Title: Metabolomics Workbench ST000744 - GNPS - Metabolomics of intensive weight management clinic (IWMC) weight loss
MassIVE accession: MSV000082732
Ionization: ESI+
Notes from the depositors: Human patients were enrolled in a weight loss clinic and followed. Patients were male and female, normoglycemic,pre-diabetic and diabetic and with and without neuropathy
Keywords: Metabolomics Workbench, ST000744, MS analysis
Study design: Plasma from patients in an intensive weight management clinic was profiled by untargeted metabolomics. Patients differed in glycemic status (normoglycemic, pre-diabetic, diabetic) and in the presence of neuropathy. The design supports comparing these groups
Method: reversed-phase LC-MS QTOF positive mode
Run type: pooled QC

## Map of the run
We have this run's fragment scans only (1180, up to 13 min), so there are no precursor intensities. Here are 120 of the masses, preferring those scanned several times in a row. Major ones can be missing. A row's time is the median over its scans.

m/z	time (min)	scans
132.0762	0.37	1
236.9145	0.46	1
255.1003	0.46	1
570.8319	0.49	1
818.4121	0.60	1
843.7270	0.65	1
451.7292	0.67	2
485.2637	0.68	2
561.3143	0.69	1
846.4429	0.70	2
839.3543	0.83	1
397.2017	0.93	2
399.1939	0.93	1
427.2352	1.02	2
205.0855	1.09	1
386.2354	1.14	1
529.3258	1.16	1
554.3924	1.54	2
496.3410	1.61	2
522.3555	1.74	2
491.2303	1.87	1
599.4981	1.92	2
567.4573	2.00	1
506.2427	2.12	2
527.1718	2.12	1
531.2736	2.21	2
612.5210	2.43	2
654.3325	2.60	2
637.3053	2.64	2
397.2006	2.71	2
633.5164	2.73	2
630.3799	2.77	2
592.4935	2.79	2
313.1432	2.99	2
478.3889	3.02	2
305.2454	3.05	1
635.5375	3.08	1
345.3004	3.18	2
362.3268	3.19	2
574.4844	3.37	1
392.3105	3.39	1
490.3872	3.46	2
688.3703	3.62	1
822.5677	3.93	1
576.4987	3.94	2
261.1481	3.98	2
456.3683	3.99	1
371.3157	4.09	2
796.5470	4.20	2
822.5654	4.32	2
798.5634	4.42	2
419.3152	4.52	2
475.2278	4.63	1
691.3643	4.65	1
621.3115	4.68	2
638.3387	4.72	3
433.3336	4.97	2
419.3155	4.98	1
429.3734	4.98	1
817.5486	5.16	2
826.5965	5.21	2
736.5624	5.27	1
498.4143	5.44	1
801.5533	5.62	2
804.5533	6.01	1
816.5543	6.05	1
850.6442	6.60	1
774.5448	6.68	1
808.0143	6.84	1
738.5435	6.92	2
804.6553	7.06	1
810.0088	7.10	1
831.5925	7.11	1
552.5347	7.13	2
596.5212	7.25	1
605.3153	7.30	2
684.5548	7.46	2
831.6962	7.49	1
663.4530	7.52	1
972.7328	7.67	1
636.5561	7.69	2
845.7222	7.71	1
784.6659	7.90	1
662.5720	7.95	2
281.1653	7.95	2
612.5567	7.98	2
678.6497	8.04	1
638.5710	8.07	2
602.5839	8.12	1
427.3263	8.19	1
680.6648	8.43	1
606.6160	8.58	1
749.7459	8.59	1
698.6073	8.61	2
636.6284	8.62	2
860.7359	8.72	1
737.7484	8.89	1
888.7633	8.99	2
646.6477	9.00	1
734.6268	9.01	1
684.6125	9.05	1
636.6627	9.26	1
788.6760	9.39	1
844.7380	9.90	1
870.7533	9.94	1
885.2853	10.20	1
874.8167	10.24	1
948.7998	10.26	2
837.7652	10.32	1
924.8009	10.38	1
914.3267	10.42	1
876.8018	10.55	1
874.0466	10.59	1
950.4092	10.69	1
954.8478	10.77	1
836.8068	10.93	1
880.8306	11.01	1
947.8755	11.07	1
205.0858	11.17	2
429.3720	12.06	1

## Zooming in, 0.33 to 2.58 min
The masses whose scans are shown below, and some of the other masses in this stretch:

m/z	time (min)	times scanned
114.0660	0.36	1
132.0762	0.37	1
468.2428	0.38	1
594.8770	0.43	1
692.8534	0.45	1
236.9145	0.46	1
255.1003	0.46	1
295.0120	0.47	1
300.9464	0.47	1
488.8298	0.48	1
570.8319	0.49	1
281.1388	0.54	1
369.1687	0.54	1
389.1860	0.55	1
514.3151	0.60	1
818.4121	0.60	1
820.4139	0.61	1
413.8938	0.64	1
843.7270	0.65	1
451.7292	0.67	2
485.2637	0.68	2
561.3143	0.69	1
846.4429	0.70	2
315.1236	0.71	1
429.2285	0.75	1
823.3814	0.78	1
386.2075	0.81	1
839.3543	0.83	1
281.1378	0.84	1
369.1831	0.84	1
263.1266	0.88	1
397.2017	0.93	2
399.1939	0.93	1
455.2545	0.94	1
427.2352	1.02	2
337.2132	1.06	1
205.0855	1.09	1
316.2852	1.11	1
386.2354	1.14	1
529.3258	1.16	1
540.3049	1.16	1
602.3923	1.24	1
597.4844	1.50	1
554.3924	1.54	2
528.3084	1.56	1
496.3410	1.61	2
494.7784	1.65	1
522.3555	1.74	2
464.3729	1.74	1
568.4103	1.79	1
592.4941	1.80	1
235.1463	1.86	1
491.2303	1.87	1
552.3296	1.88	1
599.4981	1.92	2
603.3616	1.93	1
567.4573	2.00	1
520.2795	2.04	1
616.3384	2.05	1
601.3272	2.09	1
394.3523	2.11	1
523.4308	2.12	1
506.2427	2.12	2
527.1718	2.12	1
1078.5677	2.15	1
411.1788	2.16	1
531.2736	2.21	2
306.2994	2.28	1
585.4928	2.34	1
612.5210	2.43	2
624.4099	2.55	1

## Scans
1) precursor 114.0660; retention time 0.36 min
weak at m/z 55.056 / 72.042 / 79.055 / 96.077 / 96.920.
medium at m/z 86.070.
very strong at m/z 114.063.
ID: Losses from the precursor: CO to 86.070. By mass alone: 86.070 C3H8N3+. No formula scored well. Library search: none.

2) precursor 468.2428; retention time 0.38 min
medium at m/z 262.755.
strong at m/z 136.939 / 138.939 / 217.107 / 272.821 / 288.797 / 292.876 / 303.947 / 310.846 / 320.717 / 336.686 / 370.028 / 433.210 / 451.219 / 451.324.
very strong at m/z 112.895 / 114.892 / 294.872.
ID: Tentative composition C20H38NO11+. This scan alone may not settle the call. Much of the strong signal is not assigned to this ion.

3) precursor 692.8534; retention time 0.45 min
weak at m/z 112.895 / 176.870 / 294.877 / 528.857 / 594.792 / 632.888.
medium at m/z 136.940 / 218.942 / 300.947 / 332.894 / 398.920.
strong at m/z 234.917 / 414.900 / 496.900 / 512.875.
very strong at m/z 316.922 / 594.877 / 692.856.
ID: Likely inorganic or metal-containing ion. (p = 0.80)

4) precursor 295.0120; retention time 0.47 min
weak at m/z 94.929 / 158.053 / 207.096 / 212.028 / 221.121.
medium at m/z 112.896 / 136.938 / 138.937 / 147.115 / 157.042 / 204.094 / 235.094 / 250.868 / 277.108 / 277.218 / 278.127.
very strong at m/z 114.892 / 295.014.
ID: Likely inorganic or metal-containing ion. (p = 0.80)

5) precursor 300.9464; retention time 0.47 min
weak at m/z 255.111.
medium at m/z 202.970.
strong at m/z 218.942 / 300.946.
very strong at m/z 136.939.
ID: Likely inorganic or metal-containing ion. (p = 0.80)

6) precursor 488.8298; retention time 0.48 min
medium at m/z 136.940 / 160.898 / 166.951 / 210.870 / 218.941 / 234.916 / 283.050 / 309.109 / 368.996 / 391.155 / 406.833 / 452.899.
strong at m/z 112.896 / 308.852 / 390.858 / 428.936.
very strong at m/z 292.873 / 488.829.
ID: Likely inorganic or metal-containing ion. (p = 0.80)

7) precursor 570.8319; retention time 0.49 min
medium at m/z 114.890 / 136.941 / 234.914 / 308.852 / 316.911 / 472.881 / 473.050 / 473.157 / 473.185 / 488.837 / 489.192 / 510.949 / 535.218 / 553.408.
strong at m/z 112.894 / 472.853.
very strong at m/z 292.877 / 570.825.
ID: Likely inorganic or metal-containing ion. (p = 0.65)

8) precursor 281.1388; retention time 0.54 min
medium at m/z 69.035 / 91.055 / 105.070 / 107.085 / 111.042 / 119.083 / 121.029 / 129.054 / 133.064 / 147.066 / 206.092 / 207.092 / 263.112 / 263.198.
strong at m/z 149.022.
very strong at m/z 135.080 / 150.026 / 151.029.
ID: Losses from the precursor: C6H10O4 to 135.080. By mass alone: 107.085 C8H11+, 105.070 C8H9+, 91.055 C7H7+. No formula scored well. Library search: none.

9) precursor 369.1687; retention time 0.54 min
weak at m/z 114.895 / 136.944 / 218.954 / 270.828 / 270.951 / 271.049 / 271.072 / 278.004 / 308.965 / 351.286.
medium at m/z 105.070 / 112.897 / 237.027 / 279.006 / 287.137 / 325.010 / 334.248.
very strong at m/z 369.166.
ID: By mass alone: 105.070 C8H9+. No formula scored well. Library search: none.

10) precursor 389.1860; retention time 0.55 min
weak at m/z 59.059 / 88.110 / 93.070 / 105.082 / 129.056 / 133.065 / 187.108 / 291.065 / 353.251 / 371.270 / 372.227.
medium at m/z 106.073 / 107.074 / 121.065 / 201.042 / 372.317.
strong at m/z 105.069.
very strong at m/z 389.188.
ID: By mass alone: 121.065 C8H9O+, 105.069 C8H9+, 93.070 C7H9+. No formula scored well. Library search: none.

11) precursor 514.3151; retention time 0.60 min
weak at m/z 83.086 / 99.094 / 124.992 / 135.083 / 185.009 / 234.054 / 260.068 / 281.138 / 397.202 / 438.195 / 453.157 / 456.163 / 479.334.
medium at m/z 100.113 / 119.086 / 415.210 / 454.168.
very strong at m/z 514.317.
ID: By mass alone: 119.086 C9H11+, 100.113 C6H14N+, 83.086 C6H11+. No formula scored well. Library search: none.

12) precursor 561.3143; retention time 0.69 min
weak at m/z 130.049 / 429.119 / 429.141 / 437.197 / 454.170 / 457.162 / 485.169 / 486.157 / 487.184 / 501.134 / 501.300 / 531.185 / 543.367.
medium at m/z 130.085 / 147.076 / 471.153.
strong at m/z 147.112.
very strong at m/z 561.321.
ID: By mass alone: 147.112 C6H15N2O2+, 147.076 C5H11N2O3+, 130.049 C5H8NO3+. No formula scored well. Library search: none.

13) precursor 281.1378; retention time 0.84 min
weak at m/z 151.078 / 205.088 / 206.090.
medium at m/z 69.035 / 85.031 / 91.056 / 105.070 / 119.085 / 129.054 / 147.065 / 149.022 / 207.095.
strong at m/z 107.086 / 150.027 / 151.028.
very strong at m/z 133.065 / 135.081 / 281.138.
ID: Ion formula C15H21O5+; adduct and structure open. This scan alone may not settle the call. (p = 0.96).
Assigned peaks: m/z 105.070 C8H9+; m/z 107.086 C8H11+; m/z 119.085 C9H11+; m/z 129.054 C6H9O3+; m/z 133.065 C9H9O+; m/z 135.081 C9H11O+; m/z 147.065 C6H11O4+; m/z 149.022 C8H5O3+; m/z 281.138 precursor

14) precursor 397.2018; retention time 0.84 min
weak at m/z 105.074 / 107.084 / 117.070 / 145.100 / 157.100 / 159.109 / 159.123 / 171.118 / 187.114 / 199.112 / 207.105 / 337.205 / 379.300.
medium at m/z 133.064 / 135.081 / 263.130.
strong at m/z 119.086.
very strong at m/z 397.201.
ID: Ion formula C24H29O5+; adduct and structure open. This scan alone may not settle the call. (p = 0.94).
Structure candidates for C24H30O6 [M+H-H2O]+, most likely first: Dimethyldibenzylidene sorbitol, Cc1ccc(C2OC3COC(c4ccc(C)c(C)c4)OC3C(C(O)CO)O2)cc1C, p=0.17; Cc1ccc(C)c(C2OC3COC(c4cc(C)ccc4C)OC3C(C(O)CO)O2)c1, p=0.06; something else, p=0.77
Assigned peaks: m/z 119.086 C9H11+; m/z 133.064 C9H9O+; m/z 135.081 C9H11O+; m/z 199.112 C14H15O+; m/z 397.201 precursor

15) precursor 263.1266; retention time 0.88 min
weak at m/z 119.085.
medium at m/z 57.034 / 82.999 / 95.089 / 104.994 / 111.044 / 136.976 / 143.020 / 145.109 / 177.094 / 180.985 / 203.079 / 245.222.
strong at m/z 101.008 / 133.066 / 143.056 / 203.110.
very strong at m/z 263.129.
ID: By mass alone: 119.085 C9H11+. No formula scored well. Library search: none.

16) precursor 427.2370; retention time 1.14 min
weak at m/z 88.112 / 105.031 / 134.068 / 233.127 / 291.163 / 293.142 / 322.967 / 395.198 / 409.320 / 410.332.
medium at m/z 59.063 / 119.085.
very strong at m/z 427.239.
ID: By mass alone: 119.085 C9H11+, 88.112 C5H14N+. No formula scored well. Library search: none.

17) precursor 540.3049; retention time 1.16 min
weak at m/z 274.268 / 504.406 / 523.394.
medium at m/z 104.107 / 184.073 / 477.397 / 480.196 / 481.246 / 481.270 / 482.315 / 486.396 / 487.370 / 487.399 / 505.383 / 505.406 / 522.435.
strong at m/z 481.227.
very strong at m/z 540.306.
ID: Tentative composition C26H48NNaO7P+. The call may need more than this one scan.

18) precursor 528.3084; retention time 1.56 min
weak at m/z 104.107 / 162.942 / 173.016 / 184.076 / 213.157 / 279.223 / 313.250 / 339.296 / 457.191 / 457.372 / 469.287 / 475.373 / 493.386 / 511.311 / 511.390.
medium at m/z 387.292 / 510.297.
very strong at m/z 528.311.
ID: Tentative composition C27H47NO7P+.

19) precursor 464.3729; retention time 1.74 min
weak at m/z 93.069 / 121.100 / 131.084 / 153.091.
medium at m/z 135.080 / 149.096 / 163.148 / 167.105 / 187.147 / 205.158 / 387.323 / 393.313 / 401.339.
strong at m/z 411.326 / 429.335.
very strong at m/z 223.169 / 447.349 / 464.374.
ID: Tentative composition C28H50NO4+. (p = 0.81).
Assigned peaks: m/z 135.080 C9H11O+; m/z 149.096 C10H13O+; m/z 153.091 C9H13O2+; m/z 163.148 C12H19+; m/z 187.147 C14H19+; m/z 205.158 C14H21O+; m/z 223.169 C14H23O2+; m/z 387.323 C26H43O2+; m/z 393.313 C28H41O+; m/z 401.339 C27H45O2+; m/z 411.326 C28H43O2+; m/z 429.335 C28H45O3+; m/z 447.349 C28H47O4+; m/z 464.374 precursor

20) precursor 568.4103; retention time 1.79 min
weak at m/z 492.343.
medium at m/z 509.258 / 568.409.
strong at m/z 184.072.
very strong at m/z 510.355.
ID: Candidate ion formulas, none certain: C34H54N3O4+ 0.09. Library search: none.

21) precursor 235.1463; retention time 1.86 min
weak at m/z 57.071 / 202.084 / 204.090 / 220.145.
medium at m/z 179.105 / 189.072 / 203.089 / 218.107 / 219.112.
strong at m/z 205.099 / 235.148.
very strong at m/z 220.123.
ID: Candidate ion formulas, none certain: C11H24O3P+ 0.38. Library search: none.

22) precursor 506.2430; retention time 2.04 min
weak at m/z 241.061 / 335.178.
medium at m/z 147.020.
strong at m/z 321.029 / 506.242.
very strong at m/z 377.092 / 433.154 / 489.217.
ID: Likely formula C23H38O7P2 ([M+NH4]+, ion C23H42NO7P2+). (p = 0.81).
Structure candidates for C23H38O7P2 [M+NH4]+, most likely first: CC(C)(C)c1cc(C(C)(C)C)c(OP2OCC3(CO2)COP(=O)(O)OC3)c(C(C)(C)C)c1 (in silico), p=0.18; something else, p=0.82
Assigned peaks: m/z 147.020 C5H8O3P+; m/z 321.029 C11H15O7P2+; m/z 377.092 C15H23O7P2+; m/z 433.154 C19H31O7P2+; m/z 489.217 C23H39O7P2+; m/z 506.242 precursor

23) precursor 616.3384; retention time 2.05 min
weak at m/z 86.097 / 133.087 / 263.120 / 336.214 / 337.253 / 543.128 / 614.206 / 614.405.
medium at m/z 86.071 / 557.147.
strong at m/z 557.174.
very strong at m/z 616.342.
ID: By mass alone: 86.097 C5H12N+, 86.071 C3H8N3+. No formula scored well. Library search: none.

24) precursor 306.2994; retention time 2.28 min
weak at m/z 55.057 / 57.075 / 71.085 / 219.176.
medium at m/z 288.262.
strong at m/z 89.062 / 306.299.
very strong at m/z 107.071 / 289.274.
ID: Likely formula C17H36O3 ([M+NH4]+, ion C17H40NO3+). (p = 0.95). Class: Organooxygen compounds.
Structure candidates for C17H36O3 [M+NH4]+, most likely first: 2-(2-tridecoxyethoxy)ethanol, CCCCCCCCCCCCCOCCOCCO, p=0.44; 2-[2-(11-methyldodecoxy)ethoxy]ethanol, CC(C)CCCCCCCCCCOCCOCCO, p=0.03; something else, p=0.53
Assigned peaks: m/z 107.071 C4H11O3+; m/z 289.274 C17H37O3+; m/z 306.299 precursor

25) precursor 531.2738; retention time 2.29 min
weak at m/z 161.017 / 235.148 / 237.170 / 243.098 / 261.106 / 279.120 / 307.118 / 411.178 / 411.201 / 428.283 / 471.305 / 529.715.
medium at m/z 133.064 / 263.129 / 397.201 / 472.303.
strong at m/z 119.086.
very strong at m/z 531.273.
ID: Tentative composition C33H39O6+. This ion alone may not settle the call. (p = 0.71).
Assigned peaks: m/z 119.086 C9H11+; m/z 133.064 C9H9O+; m/z 235.148 C18H19+; m/z 237.170 C11H25O5+; m/z 307.118 C16H19O6+; m/z 397.201 C24H29O5+; m/z 411.178 C24H27O6+; m/z 531.273 precursor

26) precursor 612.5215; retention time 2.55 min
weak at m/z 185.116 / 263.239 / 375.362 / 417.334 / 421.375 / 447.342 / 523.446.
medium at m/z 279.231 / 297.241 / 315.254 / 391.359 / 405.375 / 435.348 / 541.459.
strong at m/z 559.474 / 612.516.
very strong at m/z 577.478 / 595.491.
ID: Likely formula C36H66O6 ([M+NH4]+, ion C36H70NO6+). (p = 0.86).
Assigned peaks: m/z 279.231 C18H31O2+; m/z 297.241 C18H33O3+; m/z 315.254 C18H35O4+; m/z 391.359 C26H47O2+; m/z 541.459 C36H61O3+; m/z 559.474 C36H63O4+; m/z 595.491 C36H67O6+; m/z 612.516 precursor

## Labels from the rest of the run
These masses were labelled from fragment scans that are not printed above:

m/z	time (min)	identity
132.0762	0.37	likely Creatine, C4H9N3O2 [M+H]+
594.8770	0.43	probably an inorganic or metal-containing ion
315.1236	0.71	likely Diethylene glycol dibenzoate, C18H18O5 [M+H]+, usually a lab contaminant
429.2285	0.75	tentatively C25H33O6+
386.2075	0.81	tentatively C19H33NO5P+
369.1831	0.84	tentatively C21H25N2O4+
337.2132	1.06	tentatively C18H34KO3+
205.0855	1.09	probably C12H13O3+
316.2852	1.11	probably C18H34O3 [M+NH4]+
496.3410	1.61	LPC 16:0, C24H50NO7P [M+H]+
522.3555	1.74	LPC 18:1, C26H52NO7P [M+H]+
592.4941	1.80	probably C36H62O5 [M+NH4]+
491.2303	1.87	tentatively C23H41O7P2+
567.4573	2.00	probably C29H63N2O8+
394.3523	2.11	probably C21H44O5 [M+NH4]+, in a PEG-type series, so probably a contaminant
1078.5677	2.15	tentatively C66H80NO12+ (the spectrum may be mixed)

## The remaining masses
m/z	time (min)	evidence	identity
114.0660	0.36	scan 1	unknown
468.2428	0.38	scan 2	tentatively C20H38NO11+ (the spectrum may be mixed)
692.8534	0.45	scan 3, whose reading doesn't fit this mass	unknown
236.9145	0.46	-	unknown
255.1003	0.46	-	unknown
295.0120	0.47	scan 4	probably an inorganic or metal-containing ion
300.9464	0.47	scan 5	probably an inorganic or metal-containing ion
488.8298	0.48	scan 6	probably an inorganic or metal-containing ion
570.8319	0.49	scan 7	probably an inorganic or metal-containing ion
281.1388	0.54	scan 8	unknown
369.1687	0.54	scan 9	unknown
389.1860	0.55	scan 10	unknown
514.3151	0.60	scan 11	unknown
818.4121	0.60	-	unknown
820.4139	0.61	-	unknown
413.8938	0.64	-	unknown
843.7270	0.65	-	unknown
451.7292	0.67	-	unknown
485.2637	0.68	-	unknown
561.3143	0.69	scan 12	unknown
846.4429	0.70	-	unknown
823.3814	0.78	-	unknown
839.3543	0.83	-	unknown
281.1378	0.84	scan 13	probably C15H21O5+
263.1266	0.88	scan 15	unknown
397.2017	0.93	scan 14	probably C24H29O5+
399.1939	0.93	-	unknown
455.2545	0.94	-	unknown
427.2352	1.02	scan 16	unknown
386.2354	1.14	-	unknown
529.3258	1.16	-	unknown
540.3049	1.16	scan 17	tentatively C26H48NNaO7P+
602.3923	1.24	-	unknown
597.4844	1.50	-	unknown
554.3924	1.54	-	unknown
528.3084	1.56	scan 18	tentatively C27H47NO7P+
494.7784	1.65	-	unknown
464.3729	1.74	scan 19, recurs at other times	tentatively C28H50NO4+ (perhaps background, or a peak's tail)
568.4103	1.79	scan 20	unknown
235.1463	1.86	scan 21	unknown
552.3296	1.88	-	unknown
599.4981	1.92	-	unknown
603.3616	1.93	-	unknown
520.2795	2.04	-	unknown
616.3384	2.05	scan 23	unknown
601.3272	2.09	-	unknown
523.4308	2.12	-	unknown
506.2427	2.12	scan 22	probably C23H38O7P2 [M+NH4]+
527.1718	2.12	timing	probably [M+K]+ of the molecule that gives 506.2427 (C23H38O7P2)
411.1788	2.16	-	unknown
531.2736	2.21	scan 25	tentatively C33H39O6+
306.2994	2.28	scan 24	probably C17H36O3 [M+NH4]+, in a PEG-type series, so probably a contaminant
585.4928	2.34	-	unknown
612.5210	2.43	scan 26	probably C36H66O6 [M+NH4]+
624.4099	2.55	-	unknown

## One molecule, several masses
- At 2.12 min, 2 masses probably come from one molecule, C23H38O7P2: 506.2427 [M+NH4]+ and 527.1718 [M+K]+.